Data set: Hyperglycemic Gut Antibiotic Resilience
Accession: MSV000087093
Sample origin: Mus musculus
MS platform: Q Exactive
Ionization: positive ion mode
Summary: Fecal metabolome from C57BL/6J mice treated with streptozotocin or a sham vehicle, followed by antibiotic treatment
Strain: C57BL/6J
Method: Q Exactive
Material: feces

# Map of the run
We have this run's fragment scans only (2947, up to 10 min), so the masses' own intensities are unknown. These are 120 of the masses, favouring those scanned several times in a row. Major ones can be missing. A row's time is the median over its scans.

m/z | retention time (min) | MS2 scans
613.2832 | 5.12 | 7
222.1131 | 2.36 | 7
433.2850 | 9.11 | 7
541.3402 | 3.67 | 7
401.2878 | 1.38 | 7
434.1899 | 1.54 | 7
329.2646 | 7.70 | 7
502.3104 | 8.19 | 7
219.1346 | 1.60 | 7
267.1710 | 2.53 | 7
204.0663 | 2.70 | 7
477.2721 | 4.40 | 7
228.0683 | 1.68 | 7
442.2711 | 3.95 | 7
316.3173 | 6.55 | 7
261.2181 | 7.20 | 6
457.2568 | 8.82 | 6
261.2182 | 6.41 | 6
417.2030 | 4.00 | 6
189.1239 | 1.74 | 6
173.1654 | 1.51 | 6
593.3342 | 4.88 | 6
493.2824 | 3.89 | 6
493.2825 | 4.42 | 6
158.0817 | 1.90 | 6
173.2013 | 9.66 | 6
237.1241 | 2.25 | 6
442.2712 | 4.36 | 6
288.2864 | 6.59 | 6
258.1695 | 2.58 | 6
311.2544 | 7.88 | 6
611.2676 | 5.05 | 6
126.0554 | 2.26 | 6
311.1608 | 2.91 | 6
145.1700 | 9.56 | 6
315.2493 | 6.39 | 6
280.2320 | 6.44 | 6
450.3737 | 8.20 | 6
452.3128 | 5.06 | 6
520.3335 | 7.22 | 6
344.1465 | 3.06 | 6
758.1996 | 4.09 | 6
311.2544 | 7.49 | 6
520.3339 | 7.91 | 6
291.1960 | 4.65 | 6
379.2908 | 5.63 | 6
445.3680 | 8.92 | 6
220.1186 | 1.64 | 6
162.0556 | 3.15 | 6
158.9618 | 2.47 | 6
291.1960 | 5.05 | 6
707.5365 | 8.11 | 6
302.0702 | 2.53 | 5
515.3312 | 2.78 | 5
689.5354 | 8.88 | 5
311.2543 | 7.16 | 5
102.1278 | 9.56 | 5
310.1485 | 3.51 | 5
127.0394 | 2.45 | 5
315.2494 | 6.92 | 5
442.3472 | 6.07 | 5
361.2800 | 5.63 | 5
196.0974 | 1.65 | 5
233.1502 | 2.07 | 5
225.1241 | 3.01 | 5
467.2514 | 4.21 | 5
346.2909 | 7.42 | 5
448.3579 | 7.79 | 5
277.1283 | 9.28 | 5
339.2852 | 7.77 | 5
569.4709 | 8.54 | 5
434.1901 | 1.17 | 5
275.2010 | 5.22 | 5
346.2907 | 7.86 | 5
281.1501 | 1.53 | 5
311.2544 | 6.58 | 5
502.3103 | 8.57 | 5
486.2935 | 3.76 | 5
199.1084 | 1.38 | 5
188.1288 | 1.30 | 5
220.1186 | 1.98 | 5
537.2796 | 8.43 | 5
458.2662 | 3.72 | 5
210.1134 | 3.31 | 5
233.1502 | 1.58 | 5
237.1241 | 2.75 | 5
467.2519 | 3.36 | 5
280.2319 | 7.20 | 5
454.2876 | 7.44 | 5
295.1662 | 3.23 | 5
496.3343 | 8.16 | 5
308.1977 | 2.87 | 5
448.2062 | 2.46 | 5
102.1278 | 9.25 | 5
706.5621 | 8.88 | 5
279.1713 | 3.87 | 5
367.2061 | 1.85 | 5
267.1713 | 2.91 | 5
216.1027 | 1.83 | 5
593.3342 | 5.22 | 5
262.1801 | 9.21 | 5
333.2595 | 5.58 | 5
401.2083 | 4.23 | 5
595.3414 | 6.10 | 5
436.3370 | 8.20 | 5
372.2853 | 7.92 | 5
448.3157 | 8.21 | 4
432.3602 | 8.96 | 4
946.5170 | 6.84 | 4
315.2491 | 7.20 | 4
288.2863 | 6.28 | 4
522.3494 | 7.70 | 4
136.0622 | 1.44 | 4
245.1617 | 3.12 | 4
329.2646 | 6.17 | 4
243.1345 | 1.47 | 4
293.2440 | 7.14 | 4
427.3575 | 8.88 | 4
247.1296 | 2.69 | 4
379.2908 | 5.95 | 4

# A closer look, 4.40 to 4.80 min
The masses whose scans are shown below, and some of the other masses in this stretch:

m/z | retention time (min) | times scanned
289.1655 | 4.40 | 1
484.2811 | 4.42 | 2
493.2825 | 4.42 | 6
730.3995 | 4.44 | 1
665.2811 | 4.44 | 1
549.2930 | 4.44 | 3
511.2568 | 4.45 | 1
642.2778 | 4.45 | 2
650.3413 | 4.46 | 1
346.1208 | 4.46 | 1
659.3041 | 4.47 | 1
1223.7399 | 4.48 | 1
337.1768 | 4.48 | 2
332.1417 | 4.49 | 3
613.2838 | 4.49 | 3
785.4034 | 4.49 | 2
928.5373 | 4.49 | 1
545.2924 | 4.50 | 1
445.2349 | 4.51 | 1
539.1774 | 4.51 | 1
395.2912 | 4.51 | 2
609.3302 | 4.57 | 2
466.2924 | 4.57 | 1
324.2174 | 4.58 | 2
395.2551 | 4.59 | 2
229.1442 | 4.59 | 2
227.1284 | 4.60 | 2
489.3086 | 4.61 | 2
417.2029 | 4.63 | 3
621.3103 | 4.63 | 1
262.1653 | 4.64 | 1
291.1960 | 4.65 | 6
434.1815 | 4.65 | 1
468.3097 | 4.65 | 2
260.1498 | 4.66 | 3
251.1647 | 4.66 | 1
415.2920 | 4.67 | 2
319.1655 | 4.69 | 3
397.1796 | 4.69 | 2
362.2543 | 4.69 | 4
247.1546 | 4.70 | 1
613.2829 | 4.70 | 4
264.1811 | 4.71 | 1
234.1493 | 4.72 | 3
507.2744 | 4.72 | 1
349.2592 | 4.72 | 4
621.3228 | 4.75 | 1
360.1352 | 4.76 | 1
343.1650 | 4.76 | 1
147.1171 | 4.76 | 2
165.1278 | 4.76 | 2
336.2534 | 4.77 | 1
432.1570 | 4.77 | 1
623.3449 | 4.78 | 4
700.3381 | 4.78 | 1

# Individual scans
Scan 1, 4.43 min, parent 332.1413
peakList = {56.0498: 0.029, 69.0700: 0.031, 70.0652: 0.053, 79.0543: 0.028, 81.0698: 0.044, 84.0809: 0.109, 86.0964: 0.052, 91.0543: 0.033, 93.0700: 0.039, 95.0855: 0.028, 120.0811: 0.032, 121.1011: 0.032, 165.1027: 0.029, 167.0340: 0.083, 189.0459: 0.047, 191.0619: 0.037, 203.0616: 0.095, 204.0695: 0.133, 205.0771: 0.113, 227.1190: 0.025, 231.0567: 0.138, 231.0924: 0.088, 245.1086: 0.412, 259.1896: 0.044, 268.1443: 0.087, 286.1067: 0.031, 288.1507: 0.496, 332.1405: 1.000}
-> Ion C17H19FN3O3+, likely [M+H]+ of C17H18FN3O3; structure open.
Annotated peaks: 56.0498 = C3H6N+; 69.0700 = C5H9+; 70.0652 = C4H8N+; 79.0543 = C6H7+; 81.0698 = C6H9+; 84.0809 = C5H10N+; 86.0964 = C5H12N+; 91.0543 = C7H7+; 93.0700 = C7H9+; 95.0855 = C7H11+; 121.1011 = C9H13+; 189.0459 = C10H6FN2O+; 191.0619 = C10H8FN2O+; 203.0616 = C11H8FN2O+; 204.0695 = C11H9FN2O+•; 231.0567 = C12H8FN2O2+; 268.1443 = C16H18N3O+ (CHFO2 lost); 288.1507 = C16H19FN3O+ (CO2 lost); 332.1405 = C17H19FN3O3+ precursor

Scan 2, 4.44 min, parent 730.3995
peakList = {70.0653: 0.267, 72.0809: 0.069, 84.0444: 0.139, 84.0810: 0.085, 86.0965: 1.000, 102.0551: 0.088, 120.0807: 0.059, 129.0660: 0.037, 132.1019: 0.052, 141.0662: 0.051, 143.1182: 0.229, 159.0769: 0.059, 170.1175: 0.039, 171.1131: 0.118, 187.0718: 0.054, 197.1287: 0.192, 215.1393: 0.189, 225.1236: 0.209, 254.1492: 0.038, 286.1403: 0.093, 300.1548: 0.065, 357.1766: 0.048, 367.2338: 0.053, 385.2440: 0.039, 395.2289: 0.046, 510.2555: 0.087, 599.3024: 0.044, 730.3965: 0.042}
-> Low-mass fragments fit 171.1131 C8H15N2O2+, 159.0769 C6H11N2O3+, 143.1182 C7H15N2O+, 141.0662 C6H9N2O2+, 132.1019 C6H14NO2+, 120.0807 C8H10N+, 102.0551 C4H8NO2+, 86.0965 C5H12N+, 84.0810 C5H10N+, 84.0444 C4H6NO+, 72.0809 C4H10N+, 70.0653 C4H8N+. Commonly read as 86.0965 (leucine or isoleucine immonium), 70.0653 (proline immonium), though other structures fit.

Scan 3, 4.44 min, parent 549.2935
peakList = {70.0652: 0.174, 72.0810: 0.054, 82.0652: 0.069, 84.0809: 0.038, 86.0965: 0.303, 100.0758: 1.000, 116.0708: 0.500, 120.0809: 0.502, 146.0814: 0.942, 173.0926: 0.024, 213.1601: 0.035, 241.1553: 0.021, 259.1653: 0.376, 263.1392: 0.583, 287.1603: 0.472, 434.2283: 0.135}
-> Ion C27H41N4O8+, likely [M+H]+ of C27H40N4O8; structure open.
Annotated peaks: 70.0652 = C4H8N+; 72.0810 = C4H10N+; 82.0652 = C5H8N+; 86.0965 = C5H12N+; 100.0758 = C5H10NO+; 116.0708 = C5H10NO2+; 120.0809 = C8H10N+; 146.0814 = C6H12NO3+; 259.1653 = C12H23N2O4+; 263.1392 = C14H19N2O3+; 287.1603 = C13H23N2O5+; 434.2283 = C22H32N3O6+

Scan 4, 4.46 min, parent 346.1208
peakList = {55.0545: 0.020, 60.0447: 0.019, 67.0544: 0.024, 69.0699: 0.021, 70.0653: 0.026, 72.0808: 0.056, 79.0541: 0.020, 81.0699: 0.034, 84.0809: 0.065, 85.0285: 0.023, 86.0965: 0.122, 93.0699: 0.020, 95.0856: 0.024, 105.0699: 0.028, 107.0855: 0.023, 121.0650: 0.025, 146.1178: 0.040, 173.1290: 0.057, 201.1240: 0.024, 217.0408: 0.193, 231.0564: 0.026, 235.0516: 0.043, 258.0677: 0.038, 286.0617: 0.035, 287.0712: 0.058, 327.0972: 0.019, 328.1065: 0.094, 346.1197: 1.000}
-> [M+H]+ of C17H16FN3O4, probably 3-oxociprofloxacin, O=C1CN(c2cc3c(cc2F)c(=O)c(C(=O)O)cn3C2CC2)CCN1.
Annotated peaks: 55.0545 = C4H7+; 60.0447 = C2H6NO+; 67.0544 = C5H7+; 69.0699 = C5H9+; 70.0653 = C4H8N+; 72.0808 = C4H10N+; 79.0541 = C6H7+; 81.0699 = C6H9+; 84.0809 = C5H10N+; 85.0285 = C4H5O2+; 86.0965 = C5H12N+; 93.0699 = C7H9+; 95.0856 = C7H11+; 105.0699 = C8H9+; 107.0855 = C8H11+; 121.0650 = C8H9O+; 286.0617 = C14H9FN3O3+ (C3H8O lost); 287.0712 = C16H12FO4+ (CH5N3 lost); 346.1197 = C17H17FN3O4+ precursor
Possible structures for C17H16FN3O4 [M+H]+ (probability): 3-oxociprofloxacin, O=C1CN(c2cc3c(cc2F)c(=O)c(C(=O)O)cn3C2CC2)CCN1, p=71%; none of these, p=29%

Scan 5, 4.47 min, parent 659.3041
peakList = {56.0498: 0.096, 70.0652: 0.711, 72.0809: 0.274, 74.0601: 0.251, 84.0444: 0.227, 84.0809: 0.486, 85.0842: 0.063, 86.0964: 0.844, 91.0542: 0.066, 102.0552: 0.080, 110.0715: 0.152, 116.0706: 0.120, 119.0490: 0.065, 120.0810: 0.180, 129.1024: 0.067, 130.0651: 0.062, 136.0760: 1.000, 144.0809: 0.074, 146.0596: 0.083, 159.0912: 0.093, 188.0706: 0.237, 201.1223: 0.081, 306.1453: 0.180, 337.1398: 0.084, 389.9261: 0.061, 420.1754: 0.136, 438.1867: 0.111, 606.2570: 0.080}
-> Low-mass fragments fit 159.0912 C10H11N2+, 144.0809 C10H10N+, 136.0760 C8H10NO+, 130.0651 C9H8N+, 129.1024 C6H13N2O+, 120.0810 C8H10N+, 116.0706 C5H10NO2+, 110.0715 C5H8N3+, 102.0552 C4H8NO2+, 91.0542 C7H7+, 86.0964 C5H12N+, 84.0809 C5H10N+, 84.0444 C4H6NO+, 74.0601 C3H8NO+, 72.0809 C4H10N+, 70.0652 C4H8N+, 56.0498 C3H6N+. Commonly read as 136.0760 (tyrosine immonium), 120.0810 (phenylalanine immonium), 110.0715 (histidine immonium), though other structures fit.

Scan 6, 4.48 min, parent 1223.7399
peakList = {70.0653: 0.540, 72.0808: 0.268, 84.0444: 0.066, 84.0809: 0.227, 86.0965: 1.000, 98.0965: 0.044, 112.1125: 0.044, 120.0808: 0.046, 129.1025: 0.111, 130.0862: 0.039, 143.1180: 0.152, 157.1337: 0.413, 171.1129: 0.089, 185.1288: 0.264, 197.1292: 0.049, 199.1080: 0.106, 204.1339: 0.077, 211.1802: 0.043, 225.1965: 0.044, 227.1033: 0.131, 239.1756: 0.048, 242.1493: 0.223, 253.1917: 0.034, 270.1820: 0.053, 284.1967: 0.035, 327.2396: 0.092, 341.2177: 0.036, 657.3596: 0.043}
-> Low-mass fragments fit 157.1337 C8H17N2O+, 143.1180 C7H15N2O+, 129.1025 C6H13N2O+, 86.0965 C5H12N+, 84.0809 C5H10N+, 84.0444 C4H6NO+, 72.0808 C4H10N+, 70.0653 C4H8N+. Commonly read as 86.0965 (leucine or isoleucine immonium), 84.0809 (lysine or pipecolate immonium), 70.0653 (proline immonium), though other structures fit.

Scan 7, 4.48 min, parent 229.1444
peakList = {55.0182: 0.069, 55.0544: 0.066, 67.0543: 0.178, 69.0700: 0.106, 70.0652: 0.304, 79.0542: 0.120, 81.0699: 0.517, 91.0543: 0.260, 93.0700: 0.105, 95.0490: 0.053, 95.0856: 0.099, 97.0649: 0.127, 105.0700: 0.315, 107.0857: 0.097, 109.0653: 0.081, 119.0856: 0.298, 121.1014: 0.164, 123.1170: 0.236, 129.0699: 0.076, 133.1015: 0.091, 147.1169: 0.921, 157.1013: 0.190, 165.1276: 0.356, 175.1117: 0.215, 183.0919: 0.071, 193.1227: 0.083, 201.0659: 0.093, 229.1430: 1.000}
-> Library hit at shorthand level: FA 12:2;O2 | C12H20O4 | [M+H]+.
Annotated peaks: 55.0182 = C3H3O+; 55.0544 = C4H7+; 67.0543 = C5H7+; 69.0700 = C5H9+; 79.0542 = C6H7+; 81.0699 = C6H9+; 91.0543 = C7H7+; 93.0700 = C7H9+; 95.0490 = C6H7O+; 95.0856 = C7H11+; 97.0649 = C6H9O+; 105.0700 = C8H9+; 107.0857 = C8H11+; 109.0653 = C7H9O+; 119.0856 = C9H11+; 121.1014 = C9H13+; 123.1170 = C9H15+; 129.0699 = C10H9+; 133.1015 = C10H13+; 147.1169 = C11H15+; 157.1013 = C12H13+; 165.1276 = C11H17O+ (CH2O2 + H2O lost); 175.1117 = C12H15O+ (3 H2O lost); 193.1227 = C12H17O2+ (2 H2O lost); 229.1430 = C12H21O4+ precursor

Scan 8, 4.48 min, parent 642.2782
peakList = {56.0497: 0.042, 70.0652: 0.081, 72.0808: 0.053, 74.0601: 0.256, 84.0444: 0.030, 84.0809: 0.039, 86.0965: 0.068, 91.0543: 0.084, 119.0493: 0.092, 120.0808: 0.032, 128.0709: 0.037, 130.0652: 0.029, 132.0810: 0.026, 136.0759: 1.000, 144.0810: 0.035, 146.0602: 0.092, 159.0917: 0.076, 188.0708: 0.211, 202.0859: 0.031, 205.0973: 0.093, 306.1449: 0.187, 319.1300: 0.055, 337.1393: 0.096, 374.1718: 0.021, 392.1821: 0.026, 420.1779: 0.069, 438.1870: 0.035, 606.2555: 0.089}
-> Ion C31H40N5O10+, likely [M+H]+ of C31H39N5O10; structure open.
Annotated peaks: 56.0497 = C3H6N+; 70.0652 = C4H8N+; 72.0808 = C4H10N+; 74.0601 = C3H8NO+; 86.0965 = C5H12N+; 91.0543 = C7H7+; 119.0493 = C8H7O+; 136.0759 = C8H10NO+; 146.0602 = C9H8NO+; 159.0917 = C10H11N2+; 188.0708 = C11H10NO2+; 205.0973 = C11H13N2O2+; 306.1449 = C15H20N3O4+; 319.1300 = C16H19N2O5+; 337.1393 = C16H21N2O6+; 420.1779 = C20H26N3O7+; 606.2555 = C31H36N5O8+ (2 H2O lost)
Possible structures for C31H39N5O10 [M+H]+ (probability): CC(O)C(=O)NC(C(=O)NC(Cc1ccc(O)cc1)C(=O)NC(C(=O)NC(Cc1c[nH]c2ccccc12)C(=O)O)C(C)O)C(C)O (in silico), p=21%; none of these, p=79%

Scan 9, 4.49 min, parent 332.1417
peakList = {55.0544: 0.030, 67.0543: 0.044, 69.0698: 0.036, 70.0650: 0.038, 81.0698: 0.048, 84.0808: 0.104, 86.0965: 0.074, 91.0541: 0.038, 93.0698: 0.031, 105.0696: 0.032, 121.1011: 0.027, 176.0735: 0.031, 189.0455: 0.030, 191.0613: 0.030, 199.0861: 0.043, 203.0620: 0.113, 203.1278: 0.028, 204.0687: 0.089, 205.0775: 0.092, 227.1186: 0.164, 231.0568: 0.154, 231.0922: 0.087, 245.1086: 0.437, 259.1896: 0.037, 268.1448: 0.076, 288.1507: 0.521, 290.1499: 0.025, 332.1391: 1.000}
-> Ion C17H19FN3O3+, likely [M+H]+ of C17H18FN3O3; structure open. Class: Quinolines and derivatives.
Annotated peaks: 55.0544 = C4H7+; 67.0543 = C5H7+; 69.0698 = C5H9+; 70.0650 = C4H8N+; 81.0698 = C6H9+; 84.0808 = C5H10N+; 86.0965 = C5H12N+; 91.0541 = C7H7+; 93.0698 = C7H9+; 105.0696 = C8H9+; 121.1011 = C9H13+; 189.0455 = C10H6FN2O+; 191.0613 = C10H8FN2O+; 199.0861 = C12H11N2O+; 203.0620 = C11H8FN2O+; 205.0775 = C11H10FN2O+; 231.0568 = C12H8FN2O2+; 288.1507 = C16H19FN3O+ (CO2 lost); 332.1391 = C17H19FN3O3+ precursor

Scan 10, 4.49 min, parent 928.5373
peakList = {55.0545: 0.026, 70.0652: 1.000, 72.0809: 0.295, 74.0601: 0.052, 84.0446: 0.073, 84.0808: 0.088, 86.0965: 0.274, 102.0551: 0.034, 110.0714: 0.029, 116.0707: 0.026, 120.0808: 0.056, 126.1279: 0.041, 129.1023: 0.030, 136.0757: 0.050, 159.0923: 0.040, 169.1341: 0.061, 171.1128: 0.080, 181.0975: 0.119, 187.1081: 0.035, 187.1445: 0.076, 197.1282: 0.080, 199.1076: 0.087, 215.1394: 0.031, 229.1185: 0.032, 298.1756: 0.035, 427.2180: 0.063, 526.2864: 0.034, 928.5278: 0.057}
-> Low-mass fragments fit 169.1341 C9H17N2O+, 120.0808 C8H10N+, 86.0965 C5H12N+, 84.0808 C5H10N+, 84.0446 C4H6NO+, 74.0601 C3H8NO+, 72.0809 C4H10N+, 70.0652 C4H8N+. Commonly read as 86.0965 (leucine or isoleucine immonium), 70.0652 (proline immonium), though other structures fit.

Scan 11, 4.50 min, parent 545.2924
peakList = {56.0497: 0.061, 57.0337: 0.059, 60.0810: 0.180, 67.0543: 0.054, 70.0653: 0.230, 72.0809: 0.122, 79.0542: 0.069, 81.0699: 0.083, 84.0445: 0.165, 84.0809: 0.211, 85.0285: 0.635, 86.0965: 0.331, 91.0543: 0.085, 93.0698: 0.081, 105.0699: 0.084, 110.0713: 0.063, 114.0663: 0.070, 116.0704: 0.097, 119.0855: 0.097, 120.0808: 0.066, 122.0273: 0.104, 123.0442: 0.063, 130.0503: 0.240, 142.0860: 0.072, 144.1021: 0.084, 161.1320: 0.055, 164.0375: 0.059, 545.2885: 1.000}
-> Low-mass fragments fit 161.1320 C12H17+, 144.1021 C7H14NO2+, 130.0503 C5H8NO3+, 123.0442 C7H7O2+, 120.0808 C8H10N+, 119.0855 C9H11+, 116.0704 C5H10NO2+, 114.0663 C4H8N3O+, 110.0713 C5H8N3+, 105.0699 C8H9+, 93.0698 C7H9+, 91.0543 C7H7+, 86.0965 C5H12N+, 85.0285 C4H5O2+, 84.0809 C5H10N+, 84.0445 C4H6NO+, 81.0699 C6H9+, 79.0542 C6H7+, 72.0809 C4H10N+, 70.0653 C4H8N+, 67.0543 C5H7+, 60.0810 C3H10N+, 57.0337 C3H5O+, 56.0497 C3H6N+. Commonly read as 86.0965 (leucine or isoleucine immonium), 85.0285 (the acylcarnitine marker), 84.0809 (lysine or pipecolate immonium), though other structures fit.

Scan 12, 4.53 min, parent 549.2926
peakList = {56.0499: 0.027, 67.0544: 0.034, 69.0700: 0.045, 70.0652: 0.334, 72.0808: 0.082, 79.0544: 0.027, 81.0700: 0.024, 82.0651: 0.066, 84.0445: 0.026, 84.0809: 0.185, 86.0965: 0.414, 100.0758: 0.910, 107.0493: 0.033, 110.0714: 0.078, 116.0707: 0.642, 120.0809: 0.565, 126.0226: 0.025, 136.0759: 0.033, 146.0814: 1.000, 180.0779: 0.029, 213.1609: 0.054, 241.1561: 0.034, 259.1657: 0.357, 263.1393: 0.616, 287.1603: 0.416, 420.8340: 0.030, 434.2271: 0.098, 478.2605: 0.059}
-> Ion C27H41N4O8+, likely [M+H]+ of C27H40N4O8; structure open.
Annotated peaks: 69.0700 = C5H9+; 70.0652 = C4H8N+; 72.0808 = C4H10N+; 82.0651 = C5H8N+; 84.0809 = C5H10N+; 86.0965 = C5H12N+; 100.0758 = C5H10NO+; 110.0714 = C5H8N3+; 116.0707 = C5H10NO2+; 120.0809 = C8H10N+; 146.0814 = C6H12NO3+; 213.1609 = C11H21N2O2+; 259.1657 = C12H23N2O4+; 263.1393 = C14H19N2O3+; 287.1603 = C13H23N2O5+; 434.2271 = C22H32N3O6+

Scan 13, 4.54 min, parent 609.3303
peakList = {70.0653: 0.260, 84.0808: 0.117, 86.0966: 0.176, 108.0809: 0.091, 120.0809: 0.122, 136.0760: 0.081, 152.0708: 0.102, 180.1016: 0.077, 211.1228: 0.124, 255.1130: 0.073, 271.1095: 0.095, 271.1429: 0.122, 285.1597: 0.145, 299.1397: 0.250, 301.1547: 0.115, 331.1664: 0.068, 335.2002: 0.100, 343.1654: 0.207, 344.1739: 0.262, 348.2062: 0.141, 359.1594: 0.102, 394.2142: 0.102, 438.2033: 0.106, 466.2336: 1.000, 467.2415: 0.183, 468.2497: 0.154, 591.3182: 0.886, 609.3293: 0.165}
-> Ion C33H45N4O7+, likely [M+H]+ of C33H44N4O7; structure open.
Annotated peaks: 70.0653 = C4H8N+; 84.0808 = C5H10N+; 86.0966 = C5H12N+; 108.0809 = C7H10N+; 120.0809 = C8H10N+; 136.0760 = C8H10NO+; 152.0708 = C8H10NO2+; 180.1016 = C10H14NO2+; 211.1228 = C14H15N2+; 255.1130 = C15H15N2O2+; 271.1429 = C13H21NO5+•; 285.1597 = C17H21N2O2+; 299.1397 = C17H19N2O3+; 301.1547 = C17H21N2O3+; 331.1664 = C18H23N2O4+; 335.2002 = C23H27O2+; 343.1654 = C19H23N2O4+; 344.1739 = C19H24N2O4+•; 348.2062 = C22H26N3O+; 359.1594 = C19H23N2O5+; 438.2033 = C24H28N3O5+; 466.2336 = C26H32N3O5+; 468.2497 = C26H34N3O5+; 591.3182 = C33H43N4O6+ (H2O lost); 609.3293 = C33H45N4O7+ precursor

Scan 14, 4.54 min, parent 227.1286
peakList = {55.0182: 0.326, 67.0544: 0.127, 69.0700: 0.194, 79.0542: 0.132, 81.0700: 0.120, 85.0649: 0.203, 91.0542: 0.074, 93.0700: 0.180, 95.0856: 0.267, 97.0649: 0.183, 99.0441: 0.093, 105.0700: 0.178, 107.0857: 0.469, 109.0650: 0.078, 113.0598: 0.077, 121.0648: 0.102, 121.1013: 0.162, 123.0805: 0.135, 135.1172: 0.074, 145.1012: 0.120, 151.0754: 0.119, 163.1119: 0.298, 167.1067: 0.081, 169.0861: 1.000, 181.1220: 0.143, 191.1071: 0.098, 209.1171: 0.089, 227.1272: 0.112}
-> Ion C12H19O4+, likely [M+H]+ of C12H18O4; structure open.
Annotated peaks: 55.0182 = C3H3O+; 67.0544 = C5H7+; 69.0700 = C5H9+; 79.0542 = C6H7+; 81.0700 = C6H9+; 85.0649 = C5H9O+; 91.0542 = C7H7+; 93.0700 = C7H9+; 95.0856 = C7H11+; 97.0649 = C6H9O+; 99.0441 = C5H7O2+; 105.0700 = C8H9+; 107.0857 = C8H11+; 109.0650 = C7H9O+; 113.0598 = C6H9O2+; 121.0648 = C8H9O+; 121.1013 = C9H13+; 123.0805 = C8H11O+; 135.1172 = C10H15+ (C2H4O4 lost); 145.1012 = C11H13+; 151.0754 = C9H11O2+ (C3H8O2 lost); 163.1119 = C11H15O+ (CH2O2 + H2O lost); 167.1067 = C10H15O2+ (C2H4O2 lost); 169.0861 = C9H13O3+ (C3H6O lost); 181.1220 = C11H17O2+ (CH2O2 lost); 191.1071 = C12H15O2+ (2 H2O lost); 209.1171 = C12H17O3+ (H2O lost); 227.1272 = C12H19O4+ precursor

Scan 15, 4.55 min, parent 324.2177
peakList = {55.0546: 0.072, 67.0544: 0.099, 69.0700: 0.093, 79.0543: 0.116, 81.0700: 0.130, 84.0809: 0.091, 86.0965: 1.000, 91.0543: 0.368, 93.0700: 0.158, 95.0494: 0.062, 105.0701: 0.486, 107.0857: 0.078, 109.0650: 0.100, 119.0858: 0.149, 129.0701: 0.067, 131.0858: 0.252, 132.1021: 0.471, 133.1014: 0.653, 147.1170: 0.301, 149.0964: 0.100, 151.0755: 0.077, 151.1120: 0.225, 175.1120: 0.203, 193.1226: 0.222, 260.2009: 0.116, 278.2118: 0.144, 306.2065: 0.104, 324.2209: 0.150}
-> [M+H]+, C18H29NO4, C(=O)(O)C(NC(=O)CC1CCC(=O)C1CC=CCC)C(C)CC, JA-L-Ile [level 2] Stereochemistry is not determined.
Annotated peaks: 55.0546 = C4H7+; 67.0544 = C5H7+; 69.0700 = C5H9+; 79.0543 = C6H7+; 81.0700 = C6H9+; 86.0965 = C5H12N+; 91.0543 = C7H7+; 93.0700 = C7H9+; 95.0494 = C6H7O+; 105.0701 = C8H9+; 107.0857 = C8H11+; 109.0650 = C7H9O+; 119.0858 = C9H11+; 131.0858 = C10H11+; 132.1021 = C6H14NO2+; 133.1014 = C10H13+; 147.1170 = C11H15+; 149.0964 = C10H13O+; 151.1120 = C10H15O+; 175.1120 = C12H15O+; 193.1226 = C12H17O2+; 260.2009 = C17H26NO+ (CH2O2 + H2O lost); 278.2118 = C17H28NO2+ (CH2O2 lost); 306.2065 = C18H28NO3+ (H2O lost); 324.2209 = C18H30NO4+ precursor

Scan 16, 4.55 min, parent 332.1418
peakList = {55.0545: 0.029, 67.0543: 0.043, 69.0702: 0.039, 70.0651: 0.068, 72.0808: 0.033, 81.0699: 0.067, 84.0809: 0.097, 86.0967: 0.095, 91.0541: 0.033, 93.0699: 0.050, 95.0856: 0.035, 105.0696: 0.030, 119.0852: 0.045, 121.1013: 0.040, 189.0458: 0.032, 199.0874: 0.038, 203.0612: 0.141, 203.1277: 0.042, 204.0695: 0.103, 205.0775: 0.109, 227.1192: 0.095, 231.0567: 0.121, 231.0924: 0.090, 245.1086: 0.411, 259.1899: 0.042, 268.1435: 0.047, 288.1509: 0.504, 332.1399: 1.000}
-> Ion C17H19FN3O3+, likely [M+H]+ of C17H18FN3O3; structure open.
Annotated peaks: 55.0545 = C4H7+; 67.0543 = C5H7+; 69.0702 = C5H9+; 70.0651 = C4H8N+; 72.0808 = C4H10N+; 81.0699 = C6H9+; 84.0809 = C5H10N+; 86.0967 = C5H12N+; 91.0541 = C7H7+; 93.0699 = C7H9+; 95.0856 = C7H11+; 105.0696 = C8H9+; 119.0852 = C9H11+; 121.1013 = C9H13+; 189.0458 = C10H6FN2O+; 204.0695 = C11H9FN2O+•; 205.0775 = C11H10FN2O+; 231.0567 = C12H8FN2O2+; 268.1435 = C16H18N3O+ (CHFO2 lost); 288.1509 = C16H19FN3O+ (CO2 lost); 332.1399 = C17H19FN3O3+ precursor

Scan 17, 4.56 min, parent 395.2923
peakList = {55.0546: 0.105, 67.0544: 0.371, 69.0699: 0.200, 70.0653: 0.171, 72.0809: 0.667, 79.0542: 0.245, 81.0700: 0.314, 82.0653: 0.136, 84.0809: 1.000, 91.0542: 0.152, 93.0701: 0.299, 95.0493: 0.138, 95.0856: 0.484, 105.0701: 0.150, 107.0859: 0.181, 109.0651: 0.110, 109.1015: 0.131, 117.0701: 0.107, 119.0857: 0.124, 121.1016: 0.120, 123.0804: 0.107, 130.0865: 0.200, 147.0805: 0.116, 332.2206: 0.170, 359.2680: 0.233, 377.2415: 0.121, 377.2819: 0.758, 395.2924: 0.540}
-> Formula C22H38N2O4 ([M+H]+), rings plus double bonds: 5. No structure assigned.
Annotated peaks: 55.0546 = C4H7+; 67.0544 = C5H7+; 69.0699 = C5H9+; 70.0653 = C4H8N+; 72.0809 = C4H10N+; 79.0542 = C6H7+; 81.0700 = C6H9+; 82.0653 = C5H8N+; 84.0809 = C5H10N+; 91.0542 = C7H7+; 93.0701 = C7H9+; 95.0493 = C6H7O+; 95.0856 = C7H11+; 105.0701 = C8H9+; 107.0859 = C8H11+; 109.0651 = C7H9O+; 109.1015 = C8H13+; 117.0701 = C9H9+; 119.0857 = C9H11+; 121.1016 = C9H13+; 123.0804 = C8H11O+; 130.0865 = C6H12NO2+; 147.0805 = C10H11O+; 359.2680 = C22H35N2O2+ (2 H2O lost); 377.2819 = C22H37N2O3+ (H2O lost); 395.2924 = C22H39N2O4+ precursor

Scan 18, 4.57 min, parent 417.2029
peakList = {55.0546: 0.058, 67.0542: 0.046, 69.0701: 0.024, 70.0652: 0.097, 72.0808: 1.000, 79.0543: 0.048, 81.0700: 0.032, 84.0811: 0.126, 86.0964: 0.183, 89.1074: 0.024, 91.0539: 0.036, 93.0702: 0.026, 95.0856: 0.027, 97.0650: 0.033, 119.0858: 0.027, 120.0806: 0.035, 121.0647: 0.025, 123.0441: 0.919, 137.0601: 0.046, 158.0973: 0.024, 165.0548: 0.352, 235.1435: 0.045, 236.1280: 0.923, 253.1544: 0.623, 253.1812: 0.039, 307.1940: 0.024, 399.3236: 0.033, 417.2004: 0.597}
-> Ion C22H29N2O6+, likely [M+H]+ of C22H28N2O6; structure open.
Annotated peaks: 55.0546 = C4H7+; 67.0542 = C5H7+; 70.0652 = C4H8N+; 72.0808 = C4H10N+; 79.0543 = C6H7+; 84.0811 = C5H10N+; 86.0964 = C5H12N+; 123.0441 = C7H7O2+; 137.0601 = C8H9O2+; 165.0548 = C9H9O3+; 235.1435 = C13H19N2O2+; 236.1280 = C13H18NO3+; 253.1544 = C13H21N2O3+; 417.2004 = C22H29N2O6+ precursor
Possible structures for C22H28N2O6 [M+H]+ (probability): O=C(CCc1ccc(O)c(O)c1)NCCCCNC(=O)CCc1ccc(O)c(O)c1 (in silico), p=20%; O=C(CCc1ccc(O)cc1O)NCCCCNC(=O)CCc1ccc(O)cc1O, p=4%; none of these, p=76%

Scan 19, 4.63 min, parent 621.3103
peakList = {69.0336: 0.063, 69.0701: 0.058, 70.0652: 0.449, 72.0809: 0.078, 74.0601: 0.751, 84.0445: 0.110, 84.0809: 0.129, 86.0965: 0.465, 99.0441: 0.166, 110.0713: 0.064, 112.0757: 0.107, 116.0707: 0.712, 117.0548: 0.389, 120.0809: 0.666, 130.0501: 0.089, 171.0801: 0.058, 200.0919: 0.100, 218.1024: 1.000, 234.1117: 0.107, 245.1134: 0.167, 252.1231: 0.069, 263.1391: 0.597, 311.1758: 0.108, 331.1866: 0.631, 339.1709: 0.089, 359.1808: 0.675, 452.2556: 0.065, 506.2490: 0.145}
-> Ion C30H45N4O10+, likely [M+H]+ of C30H44N4O10; structure open.
Annotated peaks: 69.0336 = C4H5O+; 69.0701 = C5H9+; 70.0652 = C4H8N+; 72.0809 = C4H10N+; 74.0601 = C3H8NO+; 84.0445 = C4H6NO+; 84.0809 = C5H10N+; 86.0965 = C5H12N+; 99.0441 = C5H7O2+; 110.0713 = C5H8N3+; 112.0757 = C6H10NO+; 116.0707 = C5H10NO2+; 117.0548 = C5H9O3+; 120.0809 = C8H10N+; 130.0501 = C5H8NO3+; 171.0801 = C12H11O+; 200.0919 = C9H14NO4+; 218.1024 = C9H16NO5+; 245.1134 = C10H17N2O5+; 252.1231 = C13H18NO4+; 263.1391 = C14H19N2O3+; 311.1758 = C19H23N2O2+; 331.1866 = C15H27N2O6+; 339.1709 = C20H23N2O3+; 359.1808 = C16H27N2O7+; 452.2556 = C26H34N3O4+; 506.2490 = C25H36N3O8+

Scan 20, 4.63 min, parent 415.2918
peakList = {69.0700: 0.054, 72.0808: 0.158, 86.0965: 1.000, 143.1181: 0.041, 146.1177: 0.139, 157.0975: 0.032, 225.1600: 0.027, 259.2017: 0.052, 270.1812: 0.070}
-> Ion C20H39N4O5+, likely [M+H]+ of C20H38N4O5; structure open.
Annotated peaks: 69.0700 = C5H9+; 72.0808 = C4H10N+; 86.0965 = C5H12N+; 143.1181 = C7H15N2O+; 146.1177 = C7H16NO2+; 259.2017 = C13H27N2O3+; 270.1812 = C13H24N3O3+

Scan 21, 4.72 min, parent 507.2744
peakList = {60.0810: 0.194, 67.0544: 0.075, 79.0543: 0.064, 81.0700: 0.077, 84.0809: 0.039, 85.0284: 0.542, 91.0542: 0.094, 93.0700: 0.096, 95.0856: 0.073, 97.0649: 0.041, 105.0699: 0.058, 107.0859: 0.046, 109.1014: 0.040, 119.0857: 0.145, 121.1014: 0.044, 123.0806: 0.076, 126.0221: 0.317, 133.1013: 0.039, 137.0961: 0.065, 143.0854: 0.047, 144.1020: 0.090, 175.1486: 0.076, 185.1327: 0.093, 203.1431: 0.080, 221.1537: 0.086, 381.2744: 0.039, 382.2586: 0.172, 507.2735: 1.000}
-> Ion C23H43N2O8S+, likely [M+H]+ of C23H42N2O8S; structure open.
Annotated peaks: 60.0810 = C3H10N+; 67.0544 = C5H7+; 79.0543 = C6H7+; 81.0700 = C6H9+; 84.0809 = C5H10N+; 85.0284 = C4H5O2+; 91.0542 = C7H7+; 93.0700 = C7H9+; 95.0856 = C7H11+; 97.0649 = C6H9O+; 105.0699 = C8H9+; 107.0859 = C8H11+; 109.1014 = C8H13+; 119.0857 = C9H11+; 121.1014 = C9H13+; 123.0806 = C8H11O+; 126.0221 = C2H8NO3S+; 133.1013 = C10H13+; 137.0961 = C9H13O+; 143.0854 = C11H11+; 144.1020 = C7H14NO2+; 175.1486 = C13H19+; 185.1327 = C14H17+; 203.1431 = C14H19O+; 221.1537 = C14H21O2+; 381.2744 = C21H37N2O4+; 382.2586 = C21H36NO5+; 507.2735 = C23H43N2O8S+ precursor
Possible structures for C23H42N2O8S [M+H]+ (probability): C[N+](C)(C)CC(CC(=O)[O-])OC(=O)CCCCCCCC=CCCCC(=O)NCCS(=O)(=O)O (in silico), p=11%; none of these, p=89%

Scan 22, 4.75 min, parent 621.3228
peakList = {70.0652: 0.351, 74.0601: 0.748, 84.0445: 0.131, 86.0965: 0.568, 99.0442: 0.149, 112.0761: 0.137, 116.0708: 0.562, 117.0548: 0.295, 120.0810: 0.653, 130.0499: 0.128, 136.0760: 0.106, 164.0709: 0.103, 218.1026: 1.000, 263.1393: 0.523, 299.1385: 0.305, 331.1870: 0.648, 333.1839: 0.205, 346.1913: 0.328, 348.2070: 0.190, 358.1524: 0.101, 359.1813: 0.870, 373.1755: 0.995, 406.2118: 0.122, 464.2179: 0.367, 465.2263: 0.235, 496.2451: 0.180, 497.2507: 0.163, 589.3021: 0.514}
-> Formula candidates: C32H49N2O8S+, score 0.15. Low-mass fragments fit 136.0760 C8H10NO+, 130.0499 C5H8NO3+, 120.0810 C8H10N+, 117.0548 C5H9O3+, 116.0708 C5H10NO2+, 112.0761 C6H10NO+, 99.0442 C5H7O2+, 86.0965 C5H12N+, 84.0445 C4H6NO+, 74.0601 C3H8NO+, 70.0652 C4H8N+. Commonly read as 120.0810 (phenylalanine immonium), 86.0965 (leucine or isoleucine immonium), 70.0652 (proline immonium), though other structures fit.

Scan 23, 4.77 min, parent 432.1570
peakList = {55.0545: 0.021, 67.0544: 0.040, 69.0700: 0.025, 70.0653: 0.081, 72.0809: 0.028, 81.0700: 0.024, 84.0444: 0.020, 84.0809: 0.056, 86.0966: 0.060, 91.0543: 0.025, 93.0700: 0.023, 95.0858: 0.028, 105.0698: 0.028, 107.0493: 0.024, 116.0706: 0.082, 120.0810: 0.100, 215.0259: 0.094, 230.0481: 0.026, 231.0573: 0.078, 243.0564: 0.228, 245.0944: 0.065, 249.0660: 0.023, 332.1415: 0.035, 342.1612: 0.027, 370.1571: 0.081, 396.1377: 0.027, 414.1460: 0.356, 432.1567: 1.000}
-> Ion C21H23FN3O6+, likely [M+H]+ of C21H22FN3O6; structure open. Class: Quinolines and derivatives.
Annotated peaks: 55.0545 = C4H7+; 67.0544 = C5H7+; 69.0700 = C5H9+; 70.0653 = C4H8N+; 72.0809 = C4H10N+; 81.0700 = C6H9+; 84.0444 = C4H6NO+; 84.0809 = C5H10N+; 86.0966 = C5H12N+; 91.0543 = C7H7+; 93.0700 = C7H9+; 95.0858 = C7H11+; 105.0698 = C8H9+; 107.0493 = C7H7O+; 116.0706 = C5H10NO2+; 120.0810 = C8H10N+; 231.0573 = C12H8FN2O2+; 243.0564 = C13H8FN2O2+; 245.0944 = C10H14FN2O4+; 249.0660 = C15H9N2O2+; 332.1415 = C17H19FN3O3+; 342.1612 = C19H21FN3O2+ (C2H2O4 lost); 370.1571 = C20H21FN3O3+ (CH2O3 lost); 396.1377 = C21H19FN3O4+ (2 H2O lost); 414.1460 = C21H21FN3O5+ (H2O lost); 432.1567 = C21H23FN3O6+ precursor
Possible structures for C21H22FN3O6 [M+H]+ (probability): O=C(O)CCC(=O)N1CCN(c2cc3c(cc2F)c(=O)c(C(=O)O)cn3C2CC2)CC1, p=47%; none of these, p=53%

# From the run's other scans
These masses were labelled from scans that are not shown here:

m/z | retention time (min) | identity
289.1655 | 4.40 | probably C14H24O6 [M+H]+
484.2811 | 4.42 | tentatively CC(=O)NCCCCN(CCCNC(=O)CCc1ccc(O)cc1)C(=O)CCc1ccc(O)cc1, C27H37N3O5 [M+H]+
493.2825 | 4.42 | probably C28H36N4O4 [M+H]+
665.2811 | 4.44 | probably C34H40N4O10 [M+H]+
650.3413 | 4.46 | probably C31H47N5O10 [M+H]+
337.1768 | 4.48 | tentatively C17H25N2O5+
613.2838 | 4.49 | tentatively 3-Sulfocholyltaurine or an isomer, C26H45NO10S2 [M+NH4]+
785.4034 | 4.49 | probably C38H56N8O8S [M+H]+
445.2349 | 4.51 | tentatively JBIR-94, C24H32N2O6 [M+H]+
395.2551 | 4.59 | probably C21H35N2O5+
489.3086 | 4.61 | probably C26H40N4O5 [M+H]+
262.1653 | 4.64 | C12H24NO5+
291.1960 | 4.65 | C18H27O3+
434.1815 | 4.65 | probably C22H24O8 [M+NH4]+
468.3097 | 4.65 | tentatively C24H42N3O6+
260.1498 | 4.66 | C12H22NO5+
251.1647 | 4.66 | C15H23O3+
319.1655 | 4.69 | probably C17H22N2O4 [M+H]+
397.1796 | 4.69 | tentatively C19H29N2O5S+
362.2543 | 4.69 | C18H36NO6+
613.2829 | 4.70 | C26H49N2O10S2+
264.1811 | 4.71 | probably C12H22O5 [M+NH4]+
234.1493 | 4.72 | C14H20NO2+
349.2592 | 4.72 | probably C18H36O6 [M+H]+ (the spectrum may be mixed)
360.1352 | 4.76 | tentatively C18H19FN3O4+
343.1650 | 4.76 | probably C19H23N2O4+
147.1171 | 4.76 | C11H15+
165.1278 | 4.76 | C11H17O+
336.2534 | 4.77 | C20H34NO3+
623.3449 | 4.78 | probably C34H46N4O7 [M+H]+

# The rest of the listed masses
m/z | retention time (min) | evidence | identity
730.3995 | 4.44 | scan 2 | not assigned
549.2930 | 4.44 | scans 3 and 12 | probably C27H40N4O8 [M+H]+
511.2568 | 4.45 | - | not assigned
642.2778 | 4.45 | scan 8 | probably C31H39N5O10 [M+H]+
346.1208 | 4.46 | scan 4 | likely 3-oxociprofloxacin, C17H16FN3O4 [M+H]+
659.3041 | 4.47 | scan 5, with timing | probably [M+NH4]+ of the molecule that gives 642.2778 (C31H39N5O10)
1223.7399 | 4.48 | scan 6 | not assigned
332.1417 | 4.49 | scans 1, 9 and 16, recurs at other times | probably C17H18FN3O3 [M+H]+ (perhaps background, or a peak's tail)
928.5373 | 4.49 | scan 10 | not assigned
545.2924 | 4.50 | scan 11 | not assigned
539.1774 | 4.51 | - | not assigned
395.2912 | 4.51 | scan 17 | probably C22H38N2O4 [M+H]+
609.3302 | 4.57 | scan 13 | probably C33H44N4O7 [M+H]+
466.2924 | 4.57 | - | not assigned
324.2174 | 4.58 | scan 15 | putatively JA-L-Ile or an isomer, C18H29NO4 [M+H]+
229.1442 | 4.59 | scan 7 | putatively FA 12:2;O2, C12H20O4 [M+H]+
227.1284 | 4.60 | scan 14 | probably C12H18O4 [M+H]+
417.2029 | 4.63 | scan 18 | probably C22H28N2O6 [M+H]+
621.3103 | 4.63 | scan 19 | probably C30H44N4O10 [M+H]+
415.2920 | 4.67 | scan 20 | probably C20H38N4O5 [M+H]+
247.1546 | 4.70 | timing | probably [M+H]+ of the molecule that gives 264.1811 (C12H22O5)
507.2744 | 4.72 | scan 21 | probably C23H42N2O8S [M+H]+
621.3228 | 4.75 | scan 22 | not assigned
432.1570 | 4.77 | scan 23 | probably C21H22FN3O6 [M+H]+
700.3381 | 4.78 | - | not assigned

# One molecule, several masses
- At 4.45 min, 2 masses probably come from one molecule, C31H39N5O10: 642.2778 [M+H]+ and 659.3041 [M+NH4]+.
- At 4.71 min, 2 masses probably come from one molecule, C12H22O5: 264.1811 [M+NH4]+ and 247.1546 [M+H]+.